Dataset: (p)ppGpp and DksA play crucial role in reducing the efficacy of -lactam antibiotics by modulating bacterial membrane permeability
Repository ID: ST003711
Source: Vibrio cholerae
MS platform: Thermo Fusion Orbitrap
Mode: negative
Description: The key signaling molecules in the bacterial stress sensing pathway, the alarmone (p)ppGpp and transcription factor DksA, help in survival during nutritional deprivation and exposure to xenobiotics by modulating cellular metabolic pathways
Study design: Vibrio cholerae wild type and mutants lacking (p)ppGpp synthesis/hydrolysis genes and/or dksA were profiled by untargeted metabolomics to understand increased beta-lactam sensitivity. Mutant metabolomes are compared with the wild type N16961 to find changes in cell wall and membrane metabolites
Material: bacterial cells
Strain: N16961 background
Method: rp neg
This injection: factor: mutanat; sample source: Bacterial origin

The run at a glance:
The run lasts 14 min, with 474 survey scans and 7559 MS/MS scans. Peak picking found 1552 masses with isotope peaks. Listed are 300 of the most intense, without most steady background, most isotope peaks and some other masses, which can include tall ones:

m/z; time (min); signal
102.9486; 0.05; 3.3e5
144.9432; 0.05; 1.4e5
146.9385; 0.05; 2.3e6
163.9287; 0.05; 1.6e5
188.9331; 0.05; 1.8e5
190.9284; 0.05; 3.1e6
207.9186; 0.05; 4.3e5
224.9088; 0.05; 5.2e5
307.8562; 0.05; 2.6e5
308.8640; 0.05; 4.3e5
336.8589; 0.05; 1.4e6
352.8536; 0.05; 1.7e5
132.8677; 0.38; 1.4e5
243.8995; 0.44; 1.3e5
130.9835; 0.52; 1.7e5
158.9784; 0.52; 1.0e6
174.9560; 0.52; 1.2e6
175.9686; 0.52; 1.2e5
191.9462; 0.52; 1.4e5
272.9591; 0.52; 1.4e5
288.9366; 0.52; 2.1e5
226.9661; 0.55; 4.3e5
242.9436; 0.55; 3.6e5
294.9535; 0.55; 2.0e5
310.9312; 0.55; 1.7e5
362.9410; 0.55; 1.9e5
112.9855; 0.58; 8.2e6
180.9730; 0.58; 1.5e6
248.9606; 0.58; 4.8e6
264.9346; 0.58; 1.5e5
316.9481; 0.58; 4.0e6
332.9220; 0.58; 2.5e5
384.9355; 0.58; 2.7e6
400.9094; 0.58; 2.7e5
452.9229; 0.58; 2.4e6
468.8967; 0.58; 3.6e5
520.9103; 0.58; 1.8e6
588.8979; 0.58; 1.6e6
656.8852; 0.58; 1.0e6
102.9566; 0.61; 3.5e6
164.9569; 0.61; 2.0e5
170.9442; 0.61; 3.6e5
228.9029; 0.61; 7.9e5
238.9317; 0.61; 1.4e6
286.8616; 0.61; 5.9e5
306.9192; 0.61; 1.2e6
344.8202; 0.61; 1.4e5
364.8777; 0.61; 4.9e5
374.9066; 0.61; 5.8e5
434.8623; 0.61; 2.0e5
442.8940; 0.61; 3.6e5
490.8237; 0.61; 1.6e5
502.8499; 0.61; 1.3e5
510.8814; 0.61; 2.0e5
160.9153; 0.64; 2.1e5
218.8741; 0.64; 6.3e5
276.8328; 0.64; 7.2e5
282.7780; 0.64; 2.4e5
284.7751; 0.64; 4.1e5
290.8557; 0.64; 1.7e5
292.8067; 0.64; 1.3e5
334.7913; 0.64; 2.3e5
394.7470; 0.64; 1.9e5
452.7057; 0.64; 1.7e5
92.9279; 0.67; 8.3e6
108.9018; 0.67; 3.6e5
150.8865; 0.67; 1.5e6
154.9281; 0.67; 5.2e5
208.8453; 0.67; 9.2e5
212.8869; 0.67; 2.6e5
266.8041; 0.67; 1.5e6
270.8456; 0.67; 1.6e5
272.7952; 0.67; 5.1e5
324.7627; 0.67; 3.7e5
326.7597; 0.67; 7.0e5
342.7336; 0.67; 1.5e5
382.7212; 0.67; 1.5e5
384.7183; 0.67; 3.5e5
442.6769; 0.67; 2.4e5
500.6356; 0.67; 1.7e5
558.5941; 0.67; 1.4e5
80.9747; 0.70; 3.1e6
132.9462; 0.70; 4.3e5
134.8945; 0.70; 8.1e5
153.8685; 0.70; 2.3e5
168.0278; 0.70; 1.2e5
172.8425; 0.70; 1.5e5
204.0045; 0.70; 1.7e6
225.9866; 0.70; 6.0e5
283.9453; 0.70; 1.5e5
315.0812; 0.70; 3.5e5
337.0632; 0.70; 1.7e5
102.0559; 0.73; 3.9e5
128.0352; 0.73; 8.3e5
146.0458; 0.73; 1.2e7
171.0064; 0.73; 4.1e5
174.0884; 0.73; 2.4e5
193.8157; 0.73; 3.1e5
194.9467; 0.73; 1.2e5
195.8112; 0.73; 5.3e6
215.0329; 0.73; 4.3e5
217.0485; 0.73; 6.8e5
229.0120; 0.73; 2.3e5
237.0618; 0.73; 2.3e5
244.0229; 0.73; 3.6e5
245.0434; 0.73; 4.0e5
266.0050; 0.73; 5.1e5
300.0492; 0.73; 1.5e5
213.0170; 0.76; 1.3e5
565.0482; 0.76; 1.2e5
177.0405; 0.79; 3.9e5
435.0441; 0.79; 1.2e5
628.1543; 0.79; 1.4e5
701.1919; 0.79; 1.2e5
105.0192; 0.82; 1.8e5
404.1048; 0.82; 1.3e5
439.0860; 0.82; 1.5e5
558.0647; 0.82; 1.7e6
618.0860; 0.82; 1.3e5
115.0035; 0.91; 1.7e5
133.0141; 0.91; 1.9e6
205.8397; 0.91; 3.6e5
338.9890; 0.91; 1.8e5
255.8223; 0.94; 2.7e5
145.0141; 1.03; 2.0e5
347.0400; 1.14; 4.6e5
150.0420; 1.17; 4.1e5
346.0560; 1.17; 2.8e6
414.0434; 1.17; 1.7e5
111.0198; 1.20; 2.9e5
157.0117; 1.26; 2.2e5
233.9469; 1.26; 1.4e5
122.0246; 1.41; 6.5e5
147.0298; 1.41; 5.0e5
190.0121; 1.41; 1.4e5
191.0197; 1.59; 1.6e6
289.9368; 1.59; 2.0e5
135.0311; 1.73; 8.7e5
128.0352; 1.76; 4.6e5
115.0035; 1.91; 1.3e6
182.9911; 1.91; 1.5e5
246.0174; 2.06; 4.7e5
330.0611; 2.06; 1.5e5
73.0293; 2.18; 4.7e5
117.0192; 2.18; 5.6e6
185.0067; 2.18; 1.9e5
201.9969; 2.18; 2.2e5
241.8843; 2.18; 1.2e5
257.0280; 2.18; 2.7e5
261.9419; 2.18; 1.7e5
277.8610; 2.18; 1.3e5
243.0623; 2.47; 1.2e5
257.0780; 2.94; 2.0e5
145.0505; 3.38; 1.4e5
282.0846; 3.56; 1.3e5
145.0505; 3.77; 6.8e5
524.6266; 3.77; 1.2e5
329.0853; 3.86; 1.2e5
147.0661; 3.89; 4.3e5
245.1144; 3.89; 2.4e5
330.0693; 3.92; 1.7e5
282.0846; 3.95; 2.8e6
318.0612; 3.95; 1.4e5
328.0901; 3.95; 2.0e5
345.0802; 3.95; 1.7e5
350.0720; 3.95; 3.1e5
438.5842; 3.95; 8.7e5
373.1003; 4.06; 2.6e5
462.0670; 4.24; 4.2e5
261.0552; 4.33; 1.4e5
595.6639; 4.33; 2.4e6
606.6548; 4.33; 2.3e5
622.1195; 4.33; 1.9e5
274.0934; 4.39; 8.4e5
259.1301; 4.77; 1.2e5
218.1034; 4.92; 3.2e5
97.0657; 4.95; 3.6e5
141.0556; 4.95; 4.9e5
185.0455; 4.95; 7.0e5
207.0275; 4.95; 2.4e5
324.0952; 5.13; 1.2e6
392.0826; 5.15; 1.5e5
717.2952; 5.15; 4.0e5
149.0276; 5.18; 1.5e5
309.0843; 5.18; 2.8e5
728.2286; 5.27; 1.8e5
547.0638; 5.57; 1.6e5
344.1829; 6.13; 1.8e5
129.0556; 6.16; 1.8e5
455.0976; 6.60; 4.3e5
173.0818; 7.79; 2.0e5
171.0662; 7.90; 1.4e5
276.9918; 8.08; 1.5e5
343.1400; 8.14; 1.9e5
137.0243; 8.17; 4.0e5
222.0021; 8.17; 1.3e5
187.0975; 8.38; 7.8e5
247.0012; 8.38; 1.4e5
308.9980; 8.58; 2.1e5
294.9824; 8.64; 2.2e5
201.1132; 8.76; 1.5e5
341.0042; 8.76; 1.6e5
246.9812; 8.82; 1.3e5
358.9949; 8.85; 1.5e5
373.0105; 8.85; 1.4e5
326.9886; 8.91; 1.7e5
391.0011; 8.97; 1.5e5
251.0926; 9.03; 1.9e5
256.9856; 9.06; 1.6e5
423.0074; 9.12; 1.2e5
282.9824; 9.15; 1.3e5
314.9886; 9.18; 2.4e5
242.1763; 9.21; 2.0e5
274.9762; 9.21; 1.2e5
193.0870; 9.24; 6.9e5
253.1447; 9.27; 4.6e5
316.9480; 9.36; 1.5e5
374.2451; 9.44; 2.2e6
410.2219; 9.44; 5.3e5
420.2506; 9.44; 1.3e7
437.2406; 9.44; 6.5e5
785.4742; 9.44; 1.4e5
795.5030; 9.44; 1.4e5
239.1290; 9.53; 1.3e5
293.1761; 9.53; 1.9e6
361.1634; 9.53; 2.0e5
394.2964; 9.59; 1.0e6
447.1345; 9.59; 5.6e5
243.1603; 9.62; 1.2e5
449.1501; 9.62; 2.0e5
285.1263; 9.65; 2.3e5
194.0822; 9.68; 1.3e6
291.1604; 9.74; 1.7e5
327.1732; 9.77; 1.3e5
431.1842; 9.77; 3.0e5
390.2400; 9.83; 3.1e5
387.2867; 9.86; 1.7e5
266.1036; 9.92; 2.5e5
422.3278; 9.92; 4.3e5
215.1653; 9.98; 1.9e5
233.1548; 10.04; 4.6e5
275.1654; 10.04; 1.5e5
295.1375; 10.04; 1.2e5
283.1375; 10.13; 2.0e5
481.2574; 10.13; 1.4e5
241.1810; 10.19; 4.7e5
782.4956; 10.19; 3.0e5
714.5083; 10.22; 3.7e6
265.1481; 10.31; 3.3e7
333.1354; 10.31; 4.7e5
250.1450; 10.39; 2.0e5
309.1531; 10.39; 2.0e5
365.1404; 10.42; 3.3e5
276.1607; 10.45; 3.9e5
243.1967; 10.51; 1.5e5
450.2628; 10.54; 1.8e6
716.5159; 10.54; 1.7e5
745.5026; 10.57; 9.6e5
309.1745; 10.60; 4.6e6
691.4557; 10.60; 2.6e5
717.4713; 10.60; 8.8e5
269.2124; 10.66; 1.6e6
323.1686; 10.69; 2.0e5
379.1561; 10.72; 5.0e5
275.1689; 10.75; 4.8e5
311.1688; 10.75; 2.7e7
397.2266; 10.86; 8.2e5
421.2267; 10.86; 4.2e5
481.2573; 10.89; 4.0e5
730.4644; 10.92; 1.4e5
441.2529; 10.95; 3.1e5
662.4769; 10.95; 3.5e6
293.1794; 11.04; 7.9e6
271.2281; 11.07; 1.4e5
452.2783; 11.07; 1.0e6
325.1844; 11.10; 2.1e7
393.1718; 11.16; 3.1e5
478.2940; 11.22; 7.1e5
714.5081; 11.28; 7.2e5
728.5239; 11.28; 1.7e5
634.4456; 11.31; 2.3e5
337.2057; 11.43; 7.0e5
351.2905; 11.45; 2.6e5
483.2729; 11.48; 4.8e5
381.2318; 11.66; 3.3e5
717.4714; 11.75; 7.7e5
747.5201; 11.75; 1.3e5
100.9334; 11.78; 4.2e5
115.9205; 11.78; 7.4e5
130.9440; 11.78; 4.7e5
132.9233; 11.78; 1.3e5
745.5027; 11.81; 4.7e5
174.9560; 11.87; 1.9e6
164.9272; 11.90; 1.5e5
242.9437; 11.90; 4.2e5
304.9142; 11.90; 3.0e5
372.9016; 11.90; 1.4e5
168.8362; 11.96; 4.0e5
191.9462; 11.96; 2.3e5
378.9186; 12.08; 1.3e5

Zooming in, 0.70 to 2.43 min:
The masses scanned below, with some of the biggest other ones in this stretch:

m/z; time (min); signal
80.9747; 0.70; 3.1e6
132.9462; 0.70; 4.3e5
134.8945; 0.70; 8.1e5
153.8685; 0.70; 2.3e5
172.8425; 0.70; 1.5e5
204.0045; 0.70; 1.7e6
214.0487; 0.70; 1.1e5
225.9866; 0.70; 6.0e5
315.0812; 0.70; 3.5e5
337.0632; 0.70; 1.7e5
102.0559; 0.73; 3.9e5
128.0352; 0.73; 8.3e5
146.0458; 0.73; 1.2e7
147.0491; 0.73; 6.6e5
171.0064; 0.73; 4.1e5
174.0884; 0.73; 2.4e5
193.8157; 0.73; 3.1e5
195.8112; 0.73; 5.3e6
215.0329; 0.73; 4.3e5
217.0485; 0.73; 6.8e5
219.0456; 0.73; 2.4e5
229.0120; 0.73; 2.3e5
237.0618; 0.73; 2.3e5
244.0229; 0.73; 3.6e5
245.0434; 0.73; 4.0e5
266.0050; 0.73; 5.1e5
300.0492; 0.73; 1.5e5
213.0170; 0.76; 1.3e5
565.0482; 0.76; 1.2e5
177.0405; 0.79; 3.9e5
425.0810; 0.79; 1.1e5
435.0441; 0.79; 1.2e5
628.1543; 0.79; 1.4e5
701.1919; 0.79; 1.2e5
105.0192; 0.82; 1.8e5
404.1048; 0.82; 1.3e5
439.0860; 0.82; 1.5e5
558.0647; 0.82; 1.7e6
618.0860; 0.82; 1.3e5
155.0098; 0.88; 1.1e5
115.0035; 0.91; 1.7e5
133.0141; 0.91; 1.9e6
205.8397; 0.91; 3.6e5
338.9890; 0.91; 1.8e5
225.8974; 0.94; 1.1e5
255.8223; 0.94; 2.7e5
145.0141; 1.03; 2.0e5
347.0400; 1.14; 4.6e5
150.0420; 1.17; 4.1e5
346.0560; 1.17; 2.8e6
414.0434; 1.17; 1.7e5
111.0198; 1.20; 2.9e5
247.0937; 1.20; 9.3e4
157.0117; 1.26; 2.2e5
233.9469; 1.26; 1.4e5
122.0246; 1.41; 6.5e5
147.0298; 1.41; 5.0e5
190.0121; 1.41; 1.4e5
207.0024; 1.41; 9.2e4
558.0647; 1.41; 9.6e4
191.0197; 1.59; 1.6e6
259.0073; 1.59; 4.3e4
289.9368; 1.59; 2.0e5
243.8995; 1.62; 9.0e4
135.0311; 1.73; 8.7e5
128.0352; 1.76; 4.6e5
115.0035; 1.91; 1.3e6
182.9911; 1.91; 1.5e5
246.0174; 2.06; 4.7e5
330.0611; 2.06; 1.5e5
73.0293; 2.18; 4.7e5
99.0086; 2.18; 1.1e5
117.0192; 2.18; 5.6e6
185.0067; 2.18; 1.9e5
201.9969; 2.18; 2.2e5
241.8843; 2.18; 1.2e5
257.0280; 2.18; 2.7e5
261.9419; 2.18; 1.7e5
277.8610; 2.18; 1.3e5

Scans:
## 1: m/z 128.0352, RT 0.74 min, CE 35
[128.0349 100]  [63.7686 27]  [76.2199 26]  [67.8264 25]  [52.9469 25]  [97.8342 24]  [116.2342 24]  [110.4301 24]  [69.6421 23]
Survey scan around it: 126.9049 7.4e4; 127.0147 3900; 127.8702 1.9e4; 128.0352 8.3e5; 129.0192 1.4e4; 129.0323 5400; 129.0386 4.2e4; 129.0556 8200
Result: Composition C5H6NO3-; not identified further. Another ion of the same compound would help confirm this. Much of the strong signal is not assigned to this ion.

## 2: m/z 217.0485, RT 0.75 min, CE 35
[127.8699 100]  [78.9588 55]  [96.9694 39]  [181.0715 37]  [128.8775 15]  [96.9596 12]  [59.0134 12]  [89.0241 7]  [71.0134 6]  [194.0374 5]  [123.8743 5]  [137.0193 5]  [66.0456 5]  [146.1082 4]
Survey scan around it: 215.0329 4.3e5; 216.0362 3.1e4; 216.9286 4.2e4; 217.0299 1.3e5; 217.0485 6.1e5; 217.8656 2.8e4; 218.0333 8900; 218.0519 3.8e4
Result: Best ion formula, uncertain: C6H14ClO6-. Estimated probability 0.55.
Assigned peaks:
m/z 181.0715 C6H13O6-
m/z 96.9694 CH2ClO3-
m/z 89.0241 C3H5O3-
m/z 78.9588 CClO2-
m/z 71.0134 C3H3O2-
m/z 59.0134 C2H3O2-

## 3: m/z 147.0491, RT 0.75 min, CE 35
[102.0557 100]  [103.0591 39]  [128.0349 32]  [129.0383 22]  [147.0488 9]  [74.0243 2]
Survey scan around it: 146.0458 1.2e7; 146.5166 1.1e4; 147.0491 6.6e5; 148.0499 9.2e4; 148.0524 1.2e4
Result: Likely glutamic acid, NC(CCC(=O)O)C(=O)O (C5H9NO4, [M-H]-). What was isolated is the M+1 isotope of that ion. Estimated probability 0.82.

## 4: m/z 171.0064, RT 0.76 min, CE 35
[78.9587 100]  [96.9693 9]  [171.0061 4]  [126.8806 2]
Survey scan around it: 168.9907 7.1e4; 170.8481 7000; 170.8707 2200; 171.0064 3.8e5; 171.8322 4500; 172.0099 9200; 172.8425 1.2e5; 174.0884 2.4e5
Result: Composition C3H8O6P-; not identified further. Estimated probability 1.00.
Assigned peaks:
m/z 171.0061 C3H8O6P- precursor
m/z 96.9693 H2O4P-
m/z 78.9587 O3P-

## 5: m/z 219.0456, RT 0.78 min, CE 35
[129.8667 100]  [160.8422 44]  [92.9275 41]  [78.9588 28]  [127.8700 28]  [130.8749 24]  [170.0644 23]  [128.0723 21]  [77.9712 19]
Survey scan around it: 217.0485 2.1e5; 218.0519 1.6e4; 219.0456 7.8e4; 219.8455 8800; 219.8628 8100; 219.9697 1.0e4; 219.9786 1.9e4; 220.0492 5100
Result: Reads as inorganic or metal-containing ion. Estimated probability 0.65.

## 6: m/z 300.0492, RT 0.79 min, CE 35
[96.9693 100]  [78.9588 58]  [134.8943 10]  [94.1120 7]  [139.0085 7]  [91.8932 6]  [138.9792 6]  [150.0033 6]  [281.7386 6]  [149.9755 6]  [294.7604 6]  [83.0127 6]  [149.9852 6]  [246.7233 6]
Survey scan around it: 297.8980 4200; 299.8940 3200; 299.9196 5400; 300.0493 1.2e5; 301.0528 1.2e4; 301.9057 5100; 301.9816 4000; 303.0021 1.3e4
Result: Composition C8H15NO9P-; not identified further. Another ion of the same compound would help confirm this. Estimated probability 0.97.
Assigned peaks:
m/z 150.0033 C3H4NO6-
m/z 138.9792 C2H4O5P-
m/z 96.9693 H2O4P-
m/z 83.0127 C4H3O2-
m/z 78.9588 O3P-

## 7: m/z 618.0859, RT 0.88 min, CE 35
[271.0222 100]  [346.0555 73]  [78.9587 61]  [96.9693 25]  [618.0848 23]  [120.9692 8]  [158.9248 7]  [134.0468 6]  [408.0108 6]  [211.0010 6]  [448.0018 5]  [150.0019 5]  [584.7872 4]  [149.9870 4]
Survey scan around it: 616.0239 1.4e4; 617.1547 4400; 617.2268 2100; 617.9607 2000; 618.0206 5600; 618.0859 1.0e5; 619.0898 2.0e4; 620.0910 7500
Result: Composition C17H26N5O16P2-; not identified further. Estimated probability 1.00. Class: Purine nucleotides.
Assigned peaks:
m/z 618.0848 C17H26N5O16P2- precursor
m/z 271.0222 C7H12O9P-
m/z 211.0010 C5H8O7P-
m/z 134.0468 C5H4N5-
m/z 120.9692 C2H2O4P-
m/z 96.9693 H2O4P-
m/z 78.9587 O3P-

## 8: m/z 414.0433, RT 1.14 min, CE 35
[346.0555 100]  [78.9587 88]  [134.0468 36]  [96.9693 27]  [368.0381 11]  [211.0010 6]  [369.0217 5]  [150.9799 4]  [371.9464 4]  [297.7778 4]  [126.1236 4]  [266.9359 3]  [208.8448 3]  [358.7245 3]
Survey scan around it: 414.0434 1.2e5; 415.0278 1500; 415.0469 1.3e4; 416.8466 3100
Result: Composition C11H14N5NaO9P-; not identified further. Estimated probability 0.98. Class: Purine nucleotides. Another ion of the same compound would help confirm this.
Assigned peaks:
m/z 369.0217 C10H11N4NaO8P-
m/z 368.0381 C10H12N5NaO7P-
m/z 346.0555 C10H13N5O7P-
m/z 150.9799 C3H4O5P-
m/z 96.9693 H2O4P-
m/z 78.9587 O3P-

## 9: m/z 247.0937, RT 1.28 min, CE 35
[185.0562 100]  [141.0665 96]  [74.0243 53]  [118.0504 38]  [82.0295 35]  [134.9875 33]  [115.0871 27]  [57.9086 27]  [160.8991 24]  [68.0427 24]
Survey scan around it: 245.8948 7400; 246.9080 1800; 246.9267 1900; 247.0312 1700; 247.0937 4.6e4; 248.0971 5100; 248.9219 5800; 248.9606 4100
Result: Tentative: Glu-Thr (C9H16N2O6, [M-H]-), CC(O)C(NC(=O)C(N)CCC(=O)O)C(=O)O, or a close isomer. Class: Organic acids and derivatives / Carboxylic acids and derivatives.
Assigned peaks:
m/z 185.0562 C7H9N2O4-
m/z 141.0665 C6H9N2O2-
m/z 118.0504 C4H8NO3-
m/z 115.0871 C5H11N2O-
m/z 82.0295 C4H4NO-
m/z 74.0243 C2H4NO2-

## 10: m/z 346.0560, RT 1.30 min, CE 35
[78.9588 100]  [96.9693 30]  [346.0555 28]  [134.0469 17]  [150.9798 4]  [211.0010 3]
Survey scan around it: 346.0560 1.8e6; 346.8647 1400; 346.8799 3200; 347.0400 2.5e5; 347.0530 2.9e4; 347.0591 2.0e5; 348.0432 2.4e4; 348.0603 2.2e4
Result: adenosine 5'-monophosphate, C10H14N5O7P, [M-H]-, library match (level 2). SMILES Nc1ncnc2c1ncn2C1OC(COP(=O)(O)O)C(O)C1O Alternative with the same formula: 3'-AMP (Nc1ncnc2c1ncn2C1OC(CO)C(OP(=O)(O)O)C1O).
Assigned peaks:
m/z 346.0555 C10H13N5O7P- precursor
m/z 211.0010 C5H8O7P-
m/z 150.9798 C3H4O5P-
m/z 134.0469 C5H4N5-
m/z 96.9693 H2O4P-
m/z 78.9588 O3P-

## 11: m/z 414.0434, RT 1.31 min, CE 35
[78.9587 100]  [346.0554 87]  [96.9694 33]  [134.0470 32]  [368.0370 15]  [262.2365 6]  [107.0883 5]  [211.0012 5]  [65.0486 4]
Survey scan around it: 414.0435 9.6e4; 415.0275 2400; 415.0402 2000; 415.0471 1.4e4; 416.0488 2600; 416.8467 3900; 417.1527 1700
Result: Comes out with scan 10, and together they fit one molecule, C10H14N5O7P, as [M-H]- there and [M-H+HCOONa]- here. The ion is then C11H14N5NaO9P-.
Assigned peaks:
m/z 368.0370 C10H12N5NaO7P-
m/z 346.0554 C10H13N5O7P-
m/z 96.9694 H2O4P-
m/z 78.9587 O3P-

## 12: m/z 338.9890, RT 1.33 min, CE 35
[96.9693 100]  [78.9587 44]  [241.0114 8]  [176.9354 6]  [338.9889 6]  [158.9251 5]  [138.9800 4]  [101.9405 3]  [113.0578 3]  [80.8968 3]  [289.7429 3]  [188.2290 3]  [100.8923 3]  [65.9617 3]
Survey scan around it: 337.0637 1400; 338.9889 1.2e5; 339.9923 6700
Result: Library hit: Fosfructose; C6H14O12P2; [M-H]-; O=P(O)(O)OCC1OC(O)(COP(=O)(O)O)C(O)C1O. Ambiguous: Fructose 1,6-biphosphate (O=C(C(O)COP(=O)(O)O)C(O)C(O)COP(=O)(O)O) fits too.
Assigned peaks:
m/z 338.9889 C6H13O12P2- precursor
m/z 241.0114 C6H10O8P-
m/z 138.9800 C2H4O5P-
m/z 96.9693 H2O4P-
m/z 78.9587 O3P-

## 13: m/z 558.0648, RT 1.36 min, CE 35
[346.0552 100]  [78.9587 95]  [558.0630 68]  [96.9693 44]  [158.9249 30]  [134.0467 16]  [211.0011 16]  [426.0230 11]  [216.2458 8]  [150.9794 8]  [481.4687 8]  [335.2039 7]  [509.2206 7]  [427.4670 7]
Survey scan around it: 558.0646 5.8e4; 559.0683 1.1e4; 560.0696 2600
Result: [M-H]-, C15H23N5O14P2, C(OP(=O)(O)OP(=O)(O)OCC1OC(n2cnc3c(N)ncnc32)C(O)C1O)C1OC(O)C(O)C1O, Adenosine 5'-diphosphoribose [level 2] Could also be Nc1ncnc2c1ncn2C1OC(COP(=O)(O)OP(=O)(O)OCC(O)C(O)C(O)C=O)C(O)C1O.
Assigned peaks:
m/z 558.0630 C15H22N5O14P2- precursor
m/z 346.0552 C10H13N5O7P-
m/z 211.0011 C5H8O7P-
m/z 150.9794 C3H4O5P-
m/z 134.0467 C5H4N5-
m/z 96.9693 H2O4P-
m/z 78.9587 O3P-

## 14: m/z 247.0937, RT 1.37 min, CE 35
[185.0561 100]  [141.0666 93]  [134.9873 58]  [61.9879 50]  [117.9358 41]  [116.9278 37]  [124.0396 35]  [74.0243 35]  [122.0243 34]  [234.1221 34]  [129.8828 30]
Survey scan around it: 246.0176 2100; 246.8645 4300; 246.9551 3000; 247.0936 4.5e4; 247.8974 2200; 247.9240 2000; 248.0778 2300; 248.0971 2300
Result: Composition C9H15N2O6-; not identified further. Estimated probability 0.93. Class: Carboxylic acids and derivatives.
Assigned peaks:
m/z 185.0561 C7H9N2O4-
m/z 141.0666 C6H9N2O2-
m/z 124.0396 C6H6NO2-
m/z 122.0243 C6H4NO2-
m/z 74.0243 C2H4NO2-

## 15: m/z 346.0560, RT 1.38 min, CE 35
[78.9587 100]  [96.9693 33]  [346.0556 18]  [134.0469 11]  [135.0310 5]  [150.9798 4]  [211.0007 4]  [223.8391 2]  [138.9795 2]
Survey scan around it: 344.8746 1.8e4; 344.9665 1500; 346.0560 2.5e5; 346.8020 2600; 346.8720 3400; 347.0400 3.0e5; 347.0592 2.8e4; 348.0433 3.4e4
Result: Level 2: adenosine 5'-monophosphate | C10H14N5O7P | [M-H]- | Nc1ncnc2c1ncn2C1OC(COP(=O)(O)O)C(O)C1O The isomer 2'-Deoxyguanosine 5'-monophosphate (Nc1nc(=O)c2ncn(C3CC(O)C(COP(=O)(O)O)O3)c2[nH]1) fits about as well. Compound class: Nucleosides, nucleotides, and analogues / Purine nucleotides.
Assigned peaks:
m/z 346.0556 C10H13N5O7P- precursor
m/z 211.0007 C5H8O7P-
m/z 150.9798 C3H4O5P-
m/z 138.9795 C2H4O5P-
m/z 134.0469 C5H4N5-
m/z 96.9693 H2O4P-
m/z 78.9587 O3P-

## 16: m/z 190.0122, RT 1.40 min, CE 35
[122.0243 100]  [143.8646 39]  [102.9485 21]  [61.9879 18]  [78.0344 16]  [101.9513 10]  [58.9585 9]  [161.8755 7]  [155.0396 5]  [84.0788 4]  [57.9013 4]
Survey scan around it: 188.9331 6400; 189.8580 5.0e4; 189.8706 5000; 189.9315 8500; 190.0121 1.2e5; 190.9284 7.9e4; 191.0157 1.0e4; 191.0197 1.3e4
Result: Composition C7H5NNaO4-; not identified further. Another ion of the same compound would help confirm this. Estimated probability 0.98.
Assigned peaks:
m/z 122.0243 C6H4NO2-
m/z 78.0344 C5H4N-

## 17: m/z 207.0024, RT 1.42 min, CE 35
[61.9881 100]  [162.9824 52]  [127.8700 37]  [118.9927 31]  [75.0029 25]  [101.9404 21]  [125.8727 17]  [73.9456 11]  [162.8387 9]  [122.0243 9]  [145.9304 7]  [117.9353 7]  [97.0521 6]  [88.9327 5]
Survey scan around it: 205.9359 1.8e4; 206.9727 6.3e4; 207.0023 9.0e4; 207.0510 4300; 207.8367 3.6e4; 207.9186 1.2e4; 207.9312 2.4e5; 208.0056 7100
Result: No confident formula. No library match.

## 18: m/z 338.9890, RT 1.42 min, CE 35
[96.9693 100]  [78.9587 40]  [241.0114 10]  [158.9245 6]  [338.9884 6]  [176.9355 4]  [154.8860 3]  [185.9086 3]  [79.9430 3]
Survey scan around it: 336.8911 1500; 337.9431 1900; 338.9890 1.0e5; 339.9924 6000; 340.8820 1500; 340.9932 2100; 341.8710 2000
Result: Ion C6H13O12P2-, likely [M-H]- of C6H14O12P2; structure open. Estimated probability 0.99. Class: Organooxygen compounds.
Assigned peaks:
m/z 338.9884 C6H13O12P2- precursor
m/z 241.0114 C6H10O8P-
m/z 96.9693 H2O4P-
m/z 78.9587 O3P-

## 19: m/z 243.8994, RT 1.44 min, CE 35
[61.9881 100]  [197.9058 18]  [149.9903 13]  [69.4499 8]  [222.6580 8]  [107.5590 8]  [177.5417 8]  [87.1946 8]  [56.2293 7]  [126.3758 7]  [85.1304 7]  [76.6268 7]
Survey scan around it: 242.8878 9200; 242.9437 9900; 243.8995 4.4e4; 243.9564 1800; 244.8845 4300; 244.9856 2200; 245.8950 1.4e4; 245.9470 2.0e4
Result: Reads as inorganic or metal-containing ion. A better scan would help confirm this. Estimated probability 0.78.

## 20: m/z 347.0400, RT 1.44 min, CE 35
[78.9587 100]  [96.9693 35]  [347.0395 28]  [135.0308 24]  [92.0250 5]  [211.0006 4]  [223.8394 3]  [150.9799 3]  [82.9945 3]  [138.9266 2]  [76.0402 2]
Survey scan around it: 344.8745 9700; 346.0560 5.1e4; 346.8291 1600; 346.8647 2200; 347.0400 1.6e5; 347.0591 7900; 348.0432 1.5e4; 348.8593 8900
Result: Level 2: Inosine-5'-monophosphate | C10H13N4O8P | [M-H]- | O=c1[nH]cnc2c1ncn2C1OC(COP(=O)(O)O)C(O)C1O. Class: Purine nucleotides.
Assigned peaks:
m/z 347.0395 C10H12N4O8P- precursor
m/z 211.0006 C5H8O7P-
m/z 150.9799 C3H4O5P-
m/z 135.0308 C5H3N4O-
m/z 96.9693 H2O4P- dihydrogen phosphate
m/z 92.0250 C4H2N3-
m/z 78.9587 O3P- metaphosphate

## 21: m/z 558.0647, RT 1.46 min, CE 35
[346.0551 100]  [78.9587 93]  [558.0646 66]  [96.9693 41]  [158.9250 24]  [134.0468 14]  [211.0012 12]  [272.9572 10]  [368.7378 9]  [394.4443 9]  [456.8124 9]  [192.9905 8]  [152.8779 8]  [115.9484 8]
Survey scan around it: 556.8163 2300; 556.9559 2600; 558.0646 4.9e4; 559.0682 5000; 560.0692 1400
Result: Formula C15H23N5O14P2, ion [M-H]-. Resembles Adenosine 5'-diphosphoribose (Nc1ncnc2c1ncn2C1OC(COP(=O)(O)OP(=O)(O)OCC2OC(O)C(O)C2O)C(O)C1O) but not peak for peak; possibly an isomer. Ambiguous: Nc1ncnc2c1ncn2C1OC(COP(=O)(O)OP(=O)(O)OCC(O)C(O)C(O)C=O)C(O)C1O fits too.
Assigned peaks:
m/z 558.0646 C15H22N5O14P2- precursor
m/z 346.0551 C10H13N5O7P-
m/z 211.0012 C5H8O7P-
m/z 192.9905 C5H6O6P-
m/z 134.0468 C5H4N5-
m/z 96.9693 H2O4P-
m/z 78.9587 O3P-

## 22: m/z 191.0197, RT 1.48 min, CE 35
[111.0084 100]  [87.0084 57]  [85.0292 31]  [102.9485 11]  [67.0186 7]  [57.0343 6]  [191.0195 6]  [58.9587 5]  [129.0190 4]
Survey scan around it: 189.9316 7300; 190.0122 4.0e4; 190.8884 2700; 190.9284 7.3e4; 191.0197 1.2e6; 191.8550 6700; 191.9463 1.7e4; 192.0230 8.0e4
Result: [M-H]-, C6H8O7, OC(=O)CC(O)(CC(=O)O)C(=O)O, Citric acid [level 2]. Belongs to Organic acids and derivatives > Carboxylic acids and derivatives.
Assigned peaks:
m/z 191.0195 C6H7O7- precursor
m/z 129.0190 C5H5O4-
m/z 111.0084 C5H3O3-
m/z 87.0084 C3H3O3-
m/z 85.0292 C4H5O2-
m/z 67.0186 C4H3O-
m/z 57.0343 C3H5O-

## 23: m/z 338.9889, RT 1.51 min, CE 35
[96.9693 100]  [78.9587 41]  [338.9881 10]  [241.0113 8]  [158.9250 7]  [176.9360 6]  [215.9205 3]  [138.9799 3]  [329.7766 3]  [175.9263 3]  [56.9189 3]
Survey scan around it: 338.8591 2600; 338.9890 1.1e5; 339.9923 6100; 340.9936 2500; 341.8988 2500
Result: Ion C6H13O12P2-, likely [M-H]- of C6H14O12P2; structure open. Estimated probability 0.99. Class: Organooxygen compounds.
Assigned peaks:
m/z 338.9881 C6H13O12P2- precursor
m/z 241.0113 C6H10O8P-
m/z 96.9693 H2O4P-
m/z 78.9587 O3P-

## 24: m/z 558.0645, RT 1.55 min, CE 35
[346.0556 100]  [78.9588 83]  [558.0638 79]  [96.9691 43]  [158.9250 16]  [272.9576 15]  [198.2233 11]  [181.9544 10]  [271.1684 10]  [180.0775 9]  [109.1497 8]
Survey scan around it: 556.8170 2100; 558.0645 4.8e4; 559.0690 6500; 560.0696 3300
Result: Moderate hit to Adenosine 5'-diphosphoribose, Nc1ncnc2c1ncn2C1OC(COP(=O)(O)OP(=O)(O)OCC2OC(O)C(O)C2O)C(O)C1O; C15H23N5O14P2 as [M-H]-. The formula is firmer than the structure. Ambiguous: Nc1ncnc2c1ncn2C1OC(COP(=O)(O)OP(=O)(O)OCC(O)C(O)C(O)C=O)C(O)C1O fits too.
Assigned peaks:
m/z 558.0638 C15H22N5O14P2- precursor
m/z 346.0556 C10H13N5O7P-
m/z 96.9691 H2O4P-
m/z 78.9588 O3P-

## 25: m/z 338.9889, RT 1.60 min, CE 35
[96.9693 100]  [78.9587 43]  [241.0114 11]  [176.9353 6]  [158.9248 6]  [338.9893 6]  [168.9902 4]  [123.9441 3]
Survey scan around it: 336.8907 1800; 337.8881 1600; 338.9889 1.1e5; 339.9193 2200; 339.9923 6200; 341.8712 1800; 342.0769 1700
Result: Ion C6H13O12P2-, likely [M-H]- of C6H14O12P2; structure open. Estimated probability 0.99. Class: Organooxygen compounds.
Assigned peaks:
m/z 338.9893 C6H13O12P2- precursor
m/z 241.0114 C6H10O8P-
m/z 168.9902 C3H6O6P-
m/z 96.9693 H2O4P-
m/z 78.9587 O3P-

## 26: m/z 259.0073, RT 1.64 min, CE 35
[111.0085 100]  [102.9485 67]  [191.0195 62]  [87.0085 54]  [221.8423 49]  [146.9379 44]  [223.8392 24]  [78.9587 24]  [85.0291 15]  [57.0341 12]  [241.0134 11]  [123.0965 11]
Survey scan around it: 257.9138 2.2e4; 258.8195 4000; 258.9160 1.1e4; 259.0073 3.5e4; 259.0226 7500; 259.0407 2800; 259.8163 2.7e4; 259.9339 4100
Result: Elutes with scan 22, and the two masses fit one molecule, C6H8O7, as [M-H]- there and [M-H+HCOONa]- here. The ion is then C7H8NaO9-.
Assigned peaks:
m/z 191.0195 C6H7O7-
m/z 111.0085 C5H3O3-
m/z 87.0085 C3H3O3-
m/z 85.0291 C4H5O2-
m/z 57.0341 C3H5O-

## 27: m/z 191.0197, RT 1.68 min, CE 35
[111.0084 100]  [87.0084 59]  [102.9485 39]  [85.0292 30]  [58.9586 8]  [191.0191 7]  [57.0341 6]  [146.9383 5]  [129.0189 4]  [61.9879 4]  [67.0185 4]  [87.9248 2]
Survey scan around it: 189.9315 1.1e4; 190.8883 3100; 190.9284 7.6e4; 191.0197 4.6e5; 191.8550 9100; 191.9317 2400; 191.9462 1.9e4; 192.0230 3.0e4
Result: [M-H]- of Citric acid (C6H8O7); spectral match. O=C(O)CC(O)(CC(=O)O)C(=O)O.
Assigned peaks:
m/z 191.0191 C6H7O7- precursor
m/z 129.0189 C5H5O4-
m/z 111.0084 C5H3O3-
m/z 87.0084 C3H3O3-
m/z 85.0292 C4H5O2-
m/z 67.0185 C4H3O-
m/z 57.0341 C3H5O-

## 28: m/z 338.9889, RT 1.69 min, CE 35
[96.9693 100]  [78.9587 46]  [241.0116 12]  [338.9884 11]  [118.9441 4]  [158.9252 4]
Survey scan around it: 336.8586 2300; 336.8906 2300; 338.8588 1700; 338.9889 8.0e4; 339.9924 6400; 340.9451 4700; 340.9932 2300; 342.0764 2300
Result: Ion C6H13O12P2-, likely [M-H]- of C6H14O12P2; structure open. Estimated probability 0.99.
Assigned peaks:
m/z 338.9884 C6H13O12P2- precursor
m/z 241.0116 C6H10O8P-
m/z 96.9693 H2O4P-
m/z 78.9587 O3P-

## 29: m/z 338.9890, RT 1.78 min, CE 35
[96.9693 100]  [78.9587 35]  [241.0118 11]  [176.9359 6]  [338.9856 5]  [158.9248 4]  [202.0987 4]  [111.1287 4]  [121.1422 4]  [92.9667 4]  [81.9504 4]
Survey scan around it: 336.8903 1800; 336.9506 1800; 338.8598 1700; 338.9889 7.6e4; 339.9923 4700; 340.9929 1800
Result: Ion C6H13O12P2-, likely [M-H]- of C6H14O12P2; structure open. Estimated probability 0.98. Class: Organooxygen compounds.
Assigned peaks:
m/z 338.9856 C6H13O12P2- precursor
m/z 241.0118 C6H10O8P-
m/z 96.9693 H2O4P-
m/z 78.9587 O3P-

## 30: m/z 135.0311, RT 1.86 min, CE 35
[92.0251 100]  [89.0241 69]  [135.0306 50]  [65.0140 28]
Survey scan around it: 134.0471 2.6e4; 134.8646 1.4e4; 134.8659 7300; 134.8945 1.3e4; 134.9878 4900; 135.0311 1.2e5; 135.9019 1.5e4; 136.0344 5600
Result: Composition C5H3N4O-; not identified further. Estimated probability 0.99.
Assigned peaks:
m/z 135.0306 C5H3N4O- precursor
m/z 92.0251 C4H2N3-
m/z 65.0140 C3HN2-

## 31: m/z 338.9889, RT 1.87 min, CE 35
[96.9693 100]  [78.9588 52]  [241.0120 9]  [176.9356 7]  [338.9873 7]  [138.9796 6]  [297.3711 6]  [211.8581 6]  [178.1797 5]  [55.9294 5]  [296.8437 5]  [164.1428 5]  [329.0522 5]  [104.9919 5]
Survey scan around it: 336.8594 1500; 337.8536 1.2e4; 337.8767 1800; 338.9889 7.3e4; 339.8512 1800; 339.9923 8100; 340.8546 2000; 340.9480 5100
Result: Ion C6H13O12P2-, likely [M-H]- of C6H14O12P2; structure open. Estimated probability 0.97. Class: Organooxygen compounds.
Assigned peaks:
m/z 338.9873 C6H13O12P2- precursor
m/z 241.0120 C6H10O8P-
m/z 138.9796 C2H4O5P-
m/z 96.9693 H2O4P-
m/z 78.9588 O3P-

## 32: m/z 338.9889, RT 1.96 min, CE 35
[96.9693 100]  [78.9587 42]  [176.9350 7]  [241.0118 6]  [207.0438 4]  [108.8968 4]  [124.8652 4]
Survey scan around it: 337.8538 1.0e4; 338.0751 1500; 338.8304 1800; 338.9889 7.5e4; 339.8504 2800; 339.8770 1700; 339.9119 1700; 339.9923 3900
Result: Ion C6H13O12P2-, likely [M-H]- of C6H14O12P2; structure open. Estimated probability 0.99.
Assigned peaks:
m/z 241.0118 C6H10O8P-
m/z 96.9693 H2O4P-
m/z 78.9587 O3P-

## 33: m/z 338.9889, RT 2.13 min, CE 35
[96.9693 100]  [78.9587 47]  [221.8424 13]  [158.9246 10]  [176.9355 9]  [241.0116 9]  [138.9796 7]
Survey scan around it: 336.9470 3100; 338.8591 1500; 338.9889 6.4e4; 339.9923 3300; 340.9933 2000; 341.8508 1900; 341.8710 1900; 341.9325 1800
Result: Ion C6H13O12P2-, likely [M-H]- of C6H14O12P2; structure open. Estimated probability 0.99. Class: Organooxygen compounds.
Assigned peaks:
m/z 241.0116 C6H10O8P-
m/z 138.9796 C2H4O5P-
m/z 96.9693 H2O4P-
m/z 78.9587 O3P-

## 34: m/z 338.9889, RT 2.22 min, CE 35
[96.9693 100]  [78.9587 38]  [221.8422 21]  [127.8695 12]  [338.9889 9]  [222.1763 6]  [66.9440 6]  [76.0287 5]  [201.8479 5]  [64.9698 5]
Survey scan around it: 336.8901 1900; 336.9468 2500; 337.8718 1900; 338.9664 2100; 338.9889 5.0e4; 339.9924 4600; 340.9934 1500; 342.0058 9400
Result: Ion C6H13O12P2-, likely [M-H]- of C6H14O12P2; structure open. Estimated probability 0.98.
Assigned peaks:
m/z 338.9889 C6H13O12P2- precursor
m/z 96.9693 H2O4P-
m/z 78.9587 O3P-

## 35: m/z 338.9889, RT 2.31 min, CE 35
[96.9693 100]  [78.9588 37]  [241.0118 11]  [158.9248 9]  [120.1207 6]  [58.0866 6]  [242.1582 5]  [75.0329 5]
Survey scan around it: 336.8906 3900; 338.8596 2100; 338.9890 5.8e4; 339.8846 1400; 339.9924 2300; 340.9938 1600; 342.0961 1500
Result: Ion C6H13O12P2-, likely [M-H]- of C6H14O12P2; structure open. Estimated probability 0.98.
Assigned peaks:
m/z 241.0118 C6H10O8P-
m/z 96.9693 H2O4P-
m/z 78.9588 O3P-

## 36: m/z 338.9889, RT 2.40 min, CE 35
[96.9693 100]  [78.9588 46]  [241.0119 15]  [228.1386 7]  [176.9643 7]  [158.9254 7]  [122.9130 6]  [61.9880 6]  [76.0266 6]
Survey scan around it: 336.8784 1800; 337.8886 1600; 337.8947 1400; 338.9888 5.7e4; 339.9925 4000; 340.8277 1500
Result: Ion C6H13O12P2-, likely [M-H]- of C6H14O12P2; structure open. Estimated probability 0.97. Class: Organooxygen compounds.
Assigned peaks:
m/z 241.0119 C6H10O8P-
m/z 96.9693 H2O4P-
m/z 78.9588 O3P-

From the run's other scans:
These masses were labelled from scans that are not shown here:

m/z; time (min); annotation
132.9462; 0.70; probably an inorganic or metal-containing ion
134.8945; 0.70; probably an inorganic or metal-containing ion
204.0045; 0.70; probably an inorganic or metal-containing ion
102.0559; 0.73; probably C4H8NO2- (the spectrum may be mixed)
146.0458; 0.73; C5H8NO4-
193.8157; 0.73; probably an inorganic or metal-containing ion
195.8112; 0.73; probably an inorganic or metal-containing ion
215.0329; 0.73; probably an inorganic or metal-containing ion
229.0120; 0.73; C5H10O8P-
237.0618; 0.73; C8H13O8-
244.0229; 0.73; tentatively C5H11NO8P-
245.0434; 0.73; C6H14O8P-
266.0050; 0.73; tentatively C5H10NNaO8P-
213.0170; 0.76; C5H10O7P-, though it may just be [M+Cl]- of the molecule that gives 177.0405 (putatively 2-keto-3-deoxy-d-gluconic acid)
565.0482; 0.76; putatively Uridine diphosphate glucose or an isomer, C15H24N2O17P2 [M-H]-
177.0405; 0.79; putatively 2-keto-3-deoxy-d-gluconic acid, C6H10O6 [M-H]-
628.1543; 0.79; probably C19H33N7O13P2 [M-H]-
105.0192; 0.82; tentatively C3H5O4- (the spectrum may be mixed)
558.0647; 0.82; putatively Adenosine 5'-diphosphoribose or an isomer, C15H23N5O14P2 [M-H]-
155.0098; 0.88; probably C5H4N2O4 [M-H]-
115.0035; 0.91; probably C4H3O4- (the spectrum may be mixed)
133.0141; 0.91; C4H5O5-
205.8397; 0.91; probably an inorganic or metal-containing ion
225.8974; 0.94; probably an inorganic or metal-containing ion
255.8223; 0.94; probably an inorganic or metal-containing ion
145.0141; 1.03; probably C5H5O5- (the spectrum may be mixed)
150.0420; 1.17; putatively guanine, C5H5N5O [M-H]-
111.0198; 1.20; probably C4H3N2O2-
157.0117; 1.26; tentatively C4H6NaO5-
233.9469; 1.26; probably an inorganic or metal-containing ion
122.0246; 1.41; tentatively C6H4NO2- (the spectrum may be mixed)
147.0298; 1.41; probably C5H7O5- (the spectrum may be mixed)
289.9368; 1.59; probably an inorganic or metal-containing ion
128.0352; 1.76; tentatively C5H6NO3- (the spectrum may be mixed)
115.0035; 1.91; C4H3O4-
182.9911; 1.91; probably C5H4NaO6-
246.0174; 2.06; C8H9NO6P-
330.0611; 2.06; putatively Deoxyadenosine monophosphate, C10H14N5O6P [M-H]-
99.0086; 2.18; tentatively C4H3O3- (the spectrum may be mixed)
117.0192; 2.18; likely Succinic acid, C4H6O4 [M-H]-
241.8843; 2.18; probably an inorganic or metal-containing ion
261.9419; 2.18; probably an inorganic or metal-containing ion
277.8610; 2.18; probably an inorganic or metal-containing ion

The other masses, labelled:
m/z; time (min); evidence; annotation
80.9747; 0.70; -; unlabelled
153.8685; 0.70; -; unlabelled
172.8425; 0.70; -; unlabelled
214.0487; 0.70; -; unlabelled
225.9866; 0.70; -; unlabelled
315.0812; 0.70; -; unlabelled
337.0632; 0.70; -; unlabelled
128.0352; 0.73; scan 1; probably C5H6NO3- (the spectrum may be mixed)
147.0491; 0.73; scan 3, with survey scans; probably an isotope peak of 146.0458
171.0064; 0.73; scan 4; C3H8O6P-
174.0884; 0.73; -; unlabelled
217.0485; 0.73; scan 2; tentatively C6H14ClO6-
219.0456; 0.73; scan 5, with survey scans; probably an isotope peak of 217.0485
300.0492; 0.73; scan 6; probably C8H15NO9P-
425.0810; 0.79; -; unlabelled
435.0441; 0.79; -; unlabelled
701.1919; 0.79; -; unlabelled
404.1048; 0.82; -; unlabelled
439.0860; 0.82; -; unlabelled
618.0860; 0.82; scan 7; C17H26N5O16P2-
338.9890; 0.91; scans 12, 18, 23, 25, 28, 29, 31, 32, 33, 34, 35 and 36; putatively Fosfructose or an isomer, C6H14O12P2 [M-H]-
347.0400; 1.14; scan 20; putatively Inosine-5'-monophosphate, C10H13N4O8P [M-H]-
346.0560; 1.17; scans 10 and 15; putatively adenosine 5'-monophosphate or an isomer, C10H14N5O7P [M-H]-
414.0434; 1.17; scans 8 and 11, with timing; probably [M-H+HCOONa]- of the molecule that gives 346.0560 (putatively adenosine 5'-monophosphate or an isomer)
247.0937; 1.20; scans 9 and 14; tentatively Glu-Thr or an isomer, C9H16N2O6 [M-H]-
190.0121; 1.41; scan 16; probably C7H5NNaO4-
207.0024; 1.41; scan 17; unlabelled
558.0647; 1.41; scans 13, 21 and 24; putatively Adenosine 5'-diphosphoribose or an isomer, C15H23N5O14P2 [M-H]-
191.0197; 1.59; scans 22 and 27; putatively Citric acid, C6H8O7 [M-H]-
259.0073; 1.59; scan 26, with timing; probably [M-H+HCOONa]- of the molecule that gives 191.0197 (putatively Citric acid)
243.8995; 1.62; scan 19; probably an inorganic or metal-containing ion
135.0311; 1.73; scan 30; C5H3N4O-
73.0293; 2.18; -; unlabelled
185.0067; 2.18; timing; probably [M-H+HCOONa]- of the molecule that gives 117.0192 (likely Succinic acid)
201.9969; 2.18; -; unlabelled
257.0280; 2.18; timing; probably [2M+Na-2H]- of the molecule that gives 117.0192 (likely Succinic acid)

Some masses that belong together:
- At 1.17 min, 2 masses probably come from one molecule, putatively adenosine 5'-monophosphate or an isomer (C10H14N5O7P): 346.0560 [M-H]- and 414.0434 [M-H+HCOONa]-.
- At 1.59 min, 2 masses probably come from one molecule, putatively Citric acid (C6H8O7): 191.0197 [M-H]- and 259.0073 [M-H+HCOONa]-.
- At 2.18 min, 3 masses probably come from one molecule, likely Succinic acid (C4H6O4): 117.0192 [M-H]-, 185.0067 [M-H+HCOONa]- and 257.0280 [2M+Na-2H]-.